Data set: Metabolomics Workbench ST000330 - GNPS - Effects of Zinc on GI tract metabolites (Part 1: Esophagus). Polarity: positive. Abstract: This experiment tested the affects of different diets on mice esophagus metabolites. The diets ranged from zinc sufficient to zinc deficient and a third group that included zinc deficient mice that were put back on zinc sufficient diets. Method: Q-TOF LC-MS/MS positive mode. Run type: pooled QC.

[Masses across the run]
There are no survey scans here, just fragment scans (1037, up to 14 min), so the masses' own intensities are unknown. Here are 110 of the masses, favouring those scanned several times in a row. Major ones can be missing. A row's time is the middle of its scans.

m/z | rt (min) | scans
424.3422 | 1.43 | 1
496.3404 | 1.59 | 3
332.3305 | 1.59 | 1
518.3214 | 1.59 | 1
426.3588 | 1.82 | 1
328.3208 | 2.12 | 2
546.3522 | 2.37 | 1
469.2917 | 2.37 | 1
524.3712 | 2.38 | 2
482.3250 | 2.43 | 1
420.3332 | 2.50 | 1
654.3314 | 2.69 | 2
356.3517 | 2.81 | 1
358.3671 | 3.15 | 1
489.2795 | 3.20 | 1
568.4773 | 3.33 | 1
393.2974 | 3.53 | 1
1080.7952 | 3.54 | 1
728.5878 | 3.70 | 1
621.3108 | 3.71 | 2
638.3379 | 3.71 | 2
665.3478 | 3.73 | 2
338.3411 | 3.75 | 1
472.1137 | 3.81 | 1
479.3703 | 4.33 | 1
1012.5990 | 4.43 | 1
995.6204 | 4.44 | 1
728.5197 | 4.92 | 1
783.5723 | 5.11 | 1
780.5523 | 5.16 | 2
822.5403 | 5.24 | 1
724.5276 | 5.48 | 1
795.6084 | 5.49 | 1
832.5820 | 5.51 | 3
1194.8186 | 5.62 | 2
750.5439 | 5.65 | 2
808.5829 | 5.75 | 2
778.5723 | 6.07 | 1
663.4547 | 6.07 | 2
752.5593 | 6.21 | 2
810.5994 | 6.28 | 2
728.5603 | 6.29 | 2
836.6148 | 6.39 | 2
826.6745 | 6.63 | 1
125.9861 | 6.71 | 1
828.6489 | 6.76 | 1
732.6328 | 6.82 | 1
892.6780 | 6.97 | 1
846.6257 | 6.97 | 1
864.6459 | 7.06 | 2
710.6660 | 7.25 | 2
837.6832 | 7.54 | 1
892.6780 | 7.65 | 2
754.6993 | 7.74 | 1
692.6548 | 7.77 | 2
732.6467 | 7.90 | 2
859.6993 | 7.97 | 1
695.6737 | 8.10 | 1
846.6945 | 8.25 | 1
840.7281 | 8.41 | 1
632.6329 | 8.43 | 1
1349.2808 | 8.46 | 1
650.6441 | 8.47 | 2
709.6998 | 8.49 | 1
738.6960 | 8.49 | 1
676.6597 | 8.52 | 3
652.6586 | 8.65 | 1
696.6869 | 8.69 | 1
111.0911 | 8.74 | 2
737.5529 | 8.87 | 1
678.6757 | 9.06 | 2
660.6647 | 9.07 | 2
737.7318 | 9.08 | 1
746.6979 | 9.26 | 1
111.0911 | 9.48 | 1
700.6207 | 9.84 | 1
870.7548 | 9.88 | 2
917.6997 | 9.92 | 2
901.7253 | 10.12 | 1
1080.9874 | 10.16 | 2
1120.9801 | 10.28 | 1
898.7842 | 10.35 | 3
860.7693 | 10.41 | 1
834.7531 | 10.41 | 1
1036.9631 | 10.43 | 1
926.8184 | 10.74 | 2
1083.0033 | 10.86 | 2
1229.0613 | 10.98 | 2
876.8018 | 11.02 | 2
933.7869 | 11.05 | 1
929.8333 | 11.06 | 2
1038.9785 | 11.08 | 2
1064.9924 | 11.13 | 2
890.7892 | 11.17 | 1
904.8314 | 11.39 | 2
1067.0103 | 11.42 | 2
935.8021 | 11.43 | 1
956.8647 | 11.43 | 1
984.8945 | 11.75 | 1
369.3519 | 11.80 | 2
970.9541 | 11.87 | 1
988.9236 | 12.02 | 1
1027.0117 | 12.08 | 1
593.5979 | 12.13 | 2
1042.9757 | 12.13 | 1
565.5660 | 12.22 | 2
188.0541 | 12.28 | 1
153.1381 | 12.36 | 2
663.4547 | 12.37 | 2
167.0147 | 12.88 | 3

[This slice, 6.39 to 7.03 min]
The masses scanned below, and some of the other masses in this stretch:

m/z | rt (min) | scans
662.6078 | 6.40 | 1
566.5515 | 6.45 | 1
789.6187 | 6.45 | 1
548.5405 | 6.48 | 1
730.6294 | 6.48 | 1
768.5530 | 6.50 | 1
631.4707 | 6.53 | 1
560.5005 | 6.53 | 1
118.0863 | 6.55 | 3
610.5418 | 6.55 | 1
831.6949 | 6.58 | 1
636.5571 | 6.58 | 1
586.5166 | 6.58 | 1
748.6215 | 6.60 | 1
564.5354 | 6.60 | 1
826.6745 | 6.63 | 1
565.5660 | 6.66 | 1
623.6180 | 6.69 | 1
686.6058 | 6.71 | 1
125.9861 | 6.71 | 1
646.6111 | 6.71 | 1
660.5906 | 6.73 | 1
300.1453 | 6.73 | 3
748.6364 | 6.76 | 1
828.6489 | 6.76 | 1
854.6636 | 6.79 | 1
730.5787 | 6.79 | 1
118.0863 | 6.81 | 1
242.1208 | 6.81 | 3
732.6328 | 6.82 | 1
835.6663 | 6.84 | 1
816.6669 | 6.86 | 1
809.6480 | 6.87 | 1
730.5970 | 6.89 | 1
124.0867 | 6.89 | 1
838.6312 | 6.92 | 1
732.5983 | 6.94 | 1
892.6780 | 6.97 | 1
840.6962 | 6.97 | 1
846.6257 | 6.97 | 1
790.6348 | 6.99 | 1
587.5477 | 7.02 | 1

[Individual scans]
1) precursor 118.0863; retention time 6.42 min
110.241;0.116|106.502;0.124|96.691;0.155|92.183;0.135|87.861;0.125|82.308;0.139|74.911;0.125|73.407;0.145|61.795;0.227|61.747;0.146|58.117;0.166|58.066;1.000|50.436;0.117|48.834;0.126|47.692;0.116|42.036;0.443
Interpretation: The ion is C5H12NO2+. Much of the strong signal is not assigned to this ion.

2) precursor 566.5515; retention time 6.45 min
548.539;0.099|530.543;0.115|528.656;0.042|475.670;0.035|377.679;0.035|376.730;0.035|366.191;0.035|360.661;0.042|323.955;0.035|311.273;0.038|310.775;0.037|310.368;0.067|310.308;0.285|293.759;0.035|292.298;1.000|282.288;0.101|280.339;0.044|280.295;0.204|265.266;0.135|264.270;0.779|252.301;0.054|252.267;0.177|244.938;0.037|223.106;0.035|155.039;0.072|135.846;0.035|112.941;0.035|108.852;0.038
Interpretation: Likely the lipid Cer 36:1;O2 (C36H71NO3, [M+H]+).
Peaks:
- m/z 310.308 C20H40NO+
- m/z 292.298 C20H38N+
- m/z 252.267 C17H34N+

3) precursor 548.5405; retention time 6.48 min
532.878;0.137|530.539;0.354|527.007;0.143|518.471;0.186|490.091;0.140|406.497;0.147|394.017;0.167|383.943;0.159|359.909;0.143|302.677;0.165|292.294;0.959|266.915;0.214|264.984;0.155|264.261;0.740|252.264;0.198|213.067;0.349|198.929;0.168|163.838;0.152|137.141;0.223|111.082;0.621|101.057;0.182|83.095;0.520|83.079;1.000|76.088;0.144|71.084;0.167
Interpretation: The ion is C36H70NO2+. Another ion of the same compound would help confirm this. Much of the strong signal is not assigned to this ion.

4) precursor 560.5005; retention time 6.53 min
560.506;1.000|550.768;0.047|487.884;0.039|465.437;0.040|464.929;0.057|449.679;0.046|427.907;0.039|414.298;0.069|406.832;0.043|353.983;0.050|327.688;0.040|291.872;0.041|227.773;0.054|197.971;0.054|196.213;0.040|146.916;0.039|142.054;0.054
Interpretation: Reads as inorganic or metal-containing ion.

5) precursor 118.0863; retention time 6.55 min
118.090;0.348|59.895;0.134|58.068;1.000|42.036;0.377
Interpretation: The ion is C5H12NO2+. Much of the strong signal is not assigned to this ion.

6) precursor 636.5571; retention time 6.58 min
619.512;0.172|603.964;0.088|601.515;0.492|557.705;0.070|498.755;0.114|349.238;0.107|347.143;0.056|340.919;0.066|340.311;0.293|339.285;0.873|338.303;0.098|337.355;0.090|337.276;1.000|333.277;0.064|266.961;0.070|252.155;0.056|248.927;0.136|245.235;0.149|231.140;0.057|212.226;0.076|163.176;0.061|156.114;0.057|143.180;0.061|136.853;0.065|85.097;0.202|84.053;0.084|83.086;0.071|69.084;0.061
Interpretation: The ion is C39H74NO5+.

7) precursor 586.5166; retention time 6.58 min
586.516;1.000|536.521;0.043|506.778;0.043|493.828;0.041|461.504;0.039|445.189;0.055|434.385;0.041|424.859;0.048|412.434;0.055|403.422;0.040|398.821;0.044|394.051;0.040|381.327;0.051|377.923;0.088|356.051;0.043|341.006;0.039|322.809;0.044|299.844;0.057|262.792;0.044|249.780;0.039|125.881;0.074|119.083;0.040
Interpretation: Best ion formula, uncertain: C36H69NNaO3+. Another ion of the same compound would help confirm this.

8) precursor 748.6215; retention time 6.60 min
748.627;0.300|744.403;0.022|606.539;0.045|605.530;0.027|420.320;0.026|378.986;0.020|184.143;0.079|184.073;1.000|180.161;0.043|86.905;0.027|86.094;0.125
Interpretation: Level 3: PC O-34:0 | C42H86NO7P | [M+H]+.

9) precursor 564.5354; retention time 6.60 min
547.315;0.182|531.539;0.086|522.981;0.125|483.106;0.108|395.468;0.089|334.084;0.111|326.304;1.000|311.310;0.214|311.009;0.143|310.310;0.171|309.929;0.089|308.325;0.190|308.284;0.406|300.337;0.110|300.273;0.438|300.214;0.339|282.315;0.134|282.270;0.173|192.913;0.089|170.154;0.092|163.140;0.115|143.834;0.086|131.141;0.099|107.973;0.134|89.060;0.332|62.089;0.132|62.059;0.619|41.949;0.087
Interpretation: Best ion formula, uncertain: C36H70NO3+. Much of the strong signal is not assigned to this ion.

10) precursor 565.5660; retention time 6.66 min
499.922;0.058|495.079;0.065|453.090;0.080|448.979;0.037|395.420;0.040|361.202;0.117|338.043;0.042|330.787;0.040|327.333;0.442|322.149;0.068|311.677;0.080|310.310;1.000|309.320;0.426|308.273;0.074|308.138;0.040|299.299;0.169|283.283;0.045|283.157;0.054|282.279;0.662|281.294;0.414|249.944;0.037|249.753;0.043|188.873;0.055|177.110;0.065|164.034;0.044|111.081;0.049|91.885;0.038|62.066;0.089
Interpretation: Best ion formula, uncertain: C36H73N2O2+. The call may need more than this one scan.

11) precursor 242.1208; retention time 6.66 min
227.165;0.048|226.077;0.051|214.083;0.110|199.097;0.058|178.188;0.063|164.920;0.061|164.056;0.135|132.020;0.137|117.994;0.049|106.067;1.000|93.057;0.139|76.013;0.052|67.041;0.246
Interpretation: Best ion formula, uncertain: C12H20NO2S+. This scan alone may not settle the call.

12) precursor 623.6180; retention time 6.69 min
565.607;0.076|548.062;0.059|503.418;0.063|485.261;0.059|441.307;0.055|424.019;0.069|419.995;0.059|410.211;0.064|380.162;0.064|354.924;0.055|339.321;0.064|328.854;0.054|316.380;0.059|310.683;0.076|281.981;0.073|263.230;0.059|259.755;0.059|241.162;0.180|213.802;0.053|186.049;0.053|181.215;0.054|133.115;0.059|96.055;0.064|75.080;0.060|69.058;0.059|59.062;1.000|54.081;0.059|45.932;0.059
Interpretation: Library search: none. Formula: undetermined.

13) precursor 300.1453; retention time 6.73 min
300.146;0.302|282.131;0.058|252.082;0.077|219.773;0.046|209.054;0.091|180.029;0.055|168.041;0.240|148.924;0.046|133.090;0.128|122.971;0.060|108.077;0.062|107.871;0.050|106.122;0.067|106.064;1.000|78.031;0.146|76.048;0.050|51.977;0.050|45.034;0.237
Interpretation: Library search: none. Tentative formulas, best first: C14H22NO6+ 0.28.

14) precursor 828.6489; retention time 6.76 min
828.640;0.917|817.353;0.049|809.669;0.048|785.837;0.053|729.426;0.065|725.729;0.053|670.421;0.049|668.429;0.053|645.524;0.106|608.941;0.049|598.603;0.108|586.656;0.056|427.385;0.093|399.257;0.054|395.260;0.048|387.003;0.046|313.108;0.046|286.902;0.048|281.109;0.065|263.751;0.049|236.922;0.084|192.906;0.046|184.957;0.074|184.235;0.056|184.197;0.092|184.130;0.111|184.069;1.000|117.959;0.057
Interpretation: Best ion formula, uncertain: C47H91NO8P+.

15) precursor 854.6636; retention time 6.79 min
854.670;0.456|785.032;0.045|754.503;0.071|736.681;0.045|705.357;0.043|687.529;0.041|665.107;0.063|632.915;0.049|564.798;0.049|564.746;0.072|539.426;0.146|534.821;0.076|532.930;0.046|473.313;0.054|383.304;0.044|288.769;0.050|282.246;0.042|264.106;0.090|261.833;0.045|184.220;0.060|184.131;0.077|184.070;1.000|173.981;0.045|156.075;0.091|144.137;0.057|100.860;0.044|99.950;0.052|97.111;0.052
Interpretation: Best ion formula, uncertain: C49H93NO8P+.

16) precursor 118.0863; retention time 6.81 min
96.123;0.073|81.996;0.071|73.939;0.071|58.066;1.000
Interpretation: The ion is C5H12NO2+.

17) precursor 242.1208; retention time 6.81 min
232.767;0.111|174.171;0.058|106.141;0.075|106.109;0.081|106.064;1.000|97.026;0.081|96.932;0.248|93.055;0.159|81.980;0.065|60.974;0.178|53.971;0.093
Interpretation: C12H20NO2S+; most likely C12H19NO2S as [M+H]+. No structure assigned. Likely class: Benzene and substituted derivatives.
Peaks:
- m/z 106.064 C7H8N+
- m/z 60.974 CHOS+

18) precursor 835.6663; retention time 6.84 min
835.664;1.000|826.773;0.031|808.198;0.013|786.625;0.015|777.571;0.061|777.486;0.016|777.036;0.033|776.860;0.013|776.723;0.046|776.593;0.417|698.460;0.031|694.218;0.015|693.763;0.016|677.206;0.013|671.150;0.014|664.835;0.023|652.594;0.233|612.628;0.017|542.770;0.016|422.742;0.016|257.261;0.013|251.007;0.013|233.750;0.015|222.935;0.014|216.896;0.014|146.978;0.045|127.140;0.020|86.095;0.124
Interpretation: Best ion formula, uncertain: C47H93N2NaO6P+.

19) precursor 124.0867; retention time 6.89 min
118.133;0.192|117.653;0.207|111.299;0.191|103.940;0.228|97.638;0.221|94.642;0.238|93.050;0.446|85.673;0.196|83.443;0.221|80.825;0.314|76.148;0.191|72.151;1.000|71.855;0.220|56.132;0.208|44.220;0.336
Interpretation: Best ion formula, uncertain: C6H10N3+. Much of the strong signal is not assigned to this ion.

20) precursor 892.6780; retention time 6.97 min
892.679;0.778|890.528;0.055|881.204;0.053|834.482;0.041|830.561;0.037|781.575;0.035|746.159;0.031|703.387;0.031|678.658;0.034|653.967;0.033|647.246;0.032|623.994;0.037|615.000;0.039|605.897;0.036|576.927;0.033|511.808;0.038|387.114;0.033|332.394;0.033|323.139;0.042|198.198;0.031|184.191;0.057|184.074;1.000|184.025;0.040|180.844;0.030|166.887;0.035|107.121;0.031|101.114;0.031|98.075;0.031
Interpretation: PC 44:5, C52H94NO8P, [M+H]+; phosphatidylcholine by its class-specific fragments.
Peaks:
- m/z 892.679 C52H95NO8P+ (precursor)
- m/z 323.139 C17H24O4P+

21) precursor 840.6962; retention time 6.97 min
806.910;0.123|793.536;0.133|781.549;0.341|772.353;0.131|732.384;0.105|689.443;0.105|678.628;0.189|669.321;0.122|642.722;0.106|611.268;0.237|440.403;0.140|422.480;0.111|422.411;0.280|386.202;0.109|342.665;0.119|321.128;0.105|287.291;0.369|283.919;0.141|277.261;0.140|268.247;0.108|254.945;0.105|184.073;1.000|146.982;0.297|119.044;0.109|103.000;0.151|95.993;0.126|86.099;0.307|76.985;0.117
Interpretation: Best ion formula, uncertain: C48H95N3O6P+.

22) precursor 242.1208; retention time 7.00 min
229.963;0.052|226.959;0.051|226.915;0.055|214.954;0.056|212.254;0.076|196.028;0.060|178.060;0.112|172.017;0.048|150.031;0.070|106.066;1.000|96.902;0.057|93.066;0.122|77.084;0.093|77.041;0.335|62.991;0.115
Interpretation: Best ion formula, uncertain: C12H20NO2S+. This scan alone may not settle the call.

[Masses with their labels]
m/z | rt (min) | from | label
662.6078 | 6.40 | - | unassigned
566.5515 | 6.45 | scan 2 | likely Cer 36:1;O2, C36H71NO3 [M+H]+
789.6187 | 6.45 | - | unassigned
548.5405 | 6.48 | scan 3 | probably C36H70NO2+ (the spectrum may be mixed)
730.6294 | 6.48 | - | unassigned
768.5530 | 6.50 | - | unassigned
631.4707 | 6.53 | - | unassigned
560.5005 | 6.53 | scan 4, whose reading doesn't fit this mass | unassigned
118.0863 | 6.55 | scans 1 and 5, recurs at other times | probably C5H12NO2+ (the spectrum may be mixed) (perhaps background, or a peak's tail)
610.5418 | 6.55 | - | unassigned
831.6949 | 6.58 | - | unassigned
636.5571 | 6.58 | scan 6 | probably C39H74NO5+
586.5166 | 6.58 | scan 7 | tentatively C36H69NNaO3+
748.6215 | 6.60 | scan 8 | PC O-34:0, C42H86NO7P [M+H]+
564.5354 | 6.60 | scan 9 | tentatively C36H70NO3+ (the spectrum may be mixed)
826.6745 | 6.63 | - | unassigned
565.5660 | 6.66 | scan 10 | tentatively C36H73N2O2+
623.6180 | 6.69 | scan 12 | unassigned
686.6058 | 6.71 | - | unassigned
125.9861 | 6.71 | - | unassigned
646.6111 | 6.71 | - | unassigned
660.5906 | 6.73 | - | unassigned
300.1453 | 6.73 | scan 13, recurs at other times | unassigned (perhaps background, or a peak's tail)
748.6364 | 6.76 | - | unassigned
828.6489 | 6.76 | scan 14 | tentatively C47H91NO8P+
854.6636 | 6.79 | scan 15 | tentatively C49H93NO8P+
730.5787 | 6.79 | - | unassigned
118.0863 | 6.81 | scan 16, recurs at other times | probably C5H12NO2+ (perhaps background, or a peak's tail)
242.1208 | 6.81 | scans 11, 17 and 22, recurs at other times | probably C12H19NO2S [M+H]+ (perhaps background, or a peak's tail)
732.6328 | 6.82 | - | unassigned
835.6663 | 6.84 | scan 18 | tentatively C47H93N2NaO6P+
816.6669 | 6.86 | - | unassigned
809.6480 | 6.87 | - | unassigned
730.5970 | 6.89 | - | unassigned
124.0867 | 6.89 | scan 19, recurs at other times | tentatively C6H10N3+ (the spectrum may be mixed) (perhaps background, or a peak's tail)
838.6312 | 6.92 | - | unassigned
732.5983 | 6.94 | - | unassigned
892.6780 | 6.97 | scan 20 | PC 44:5, C52H94NO8P [M+H]+
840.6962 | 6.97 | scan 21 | tentatively C48H95N3O6P+
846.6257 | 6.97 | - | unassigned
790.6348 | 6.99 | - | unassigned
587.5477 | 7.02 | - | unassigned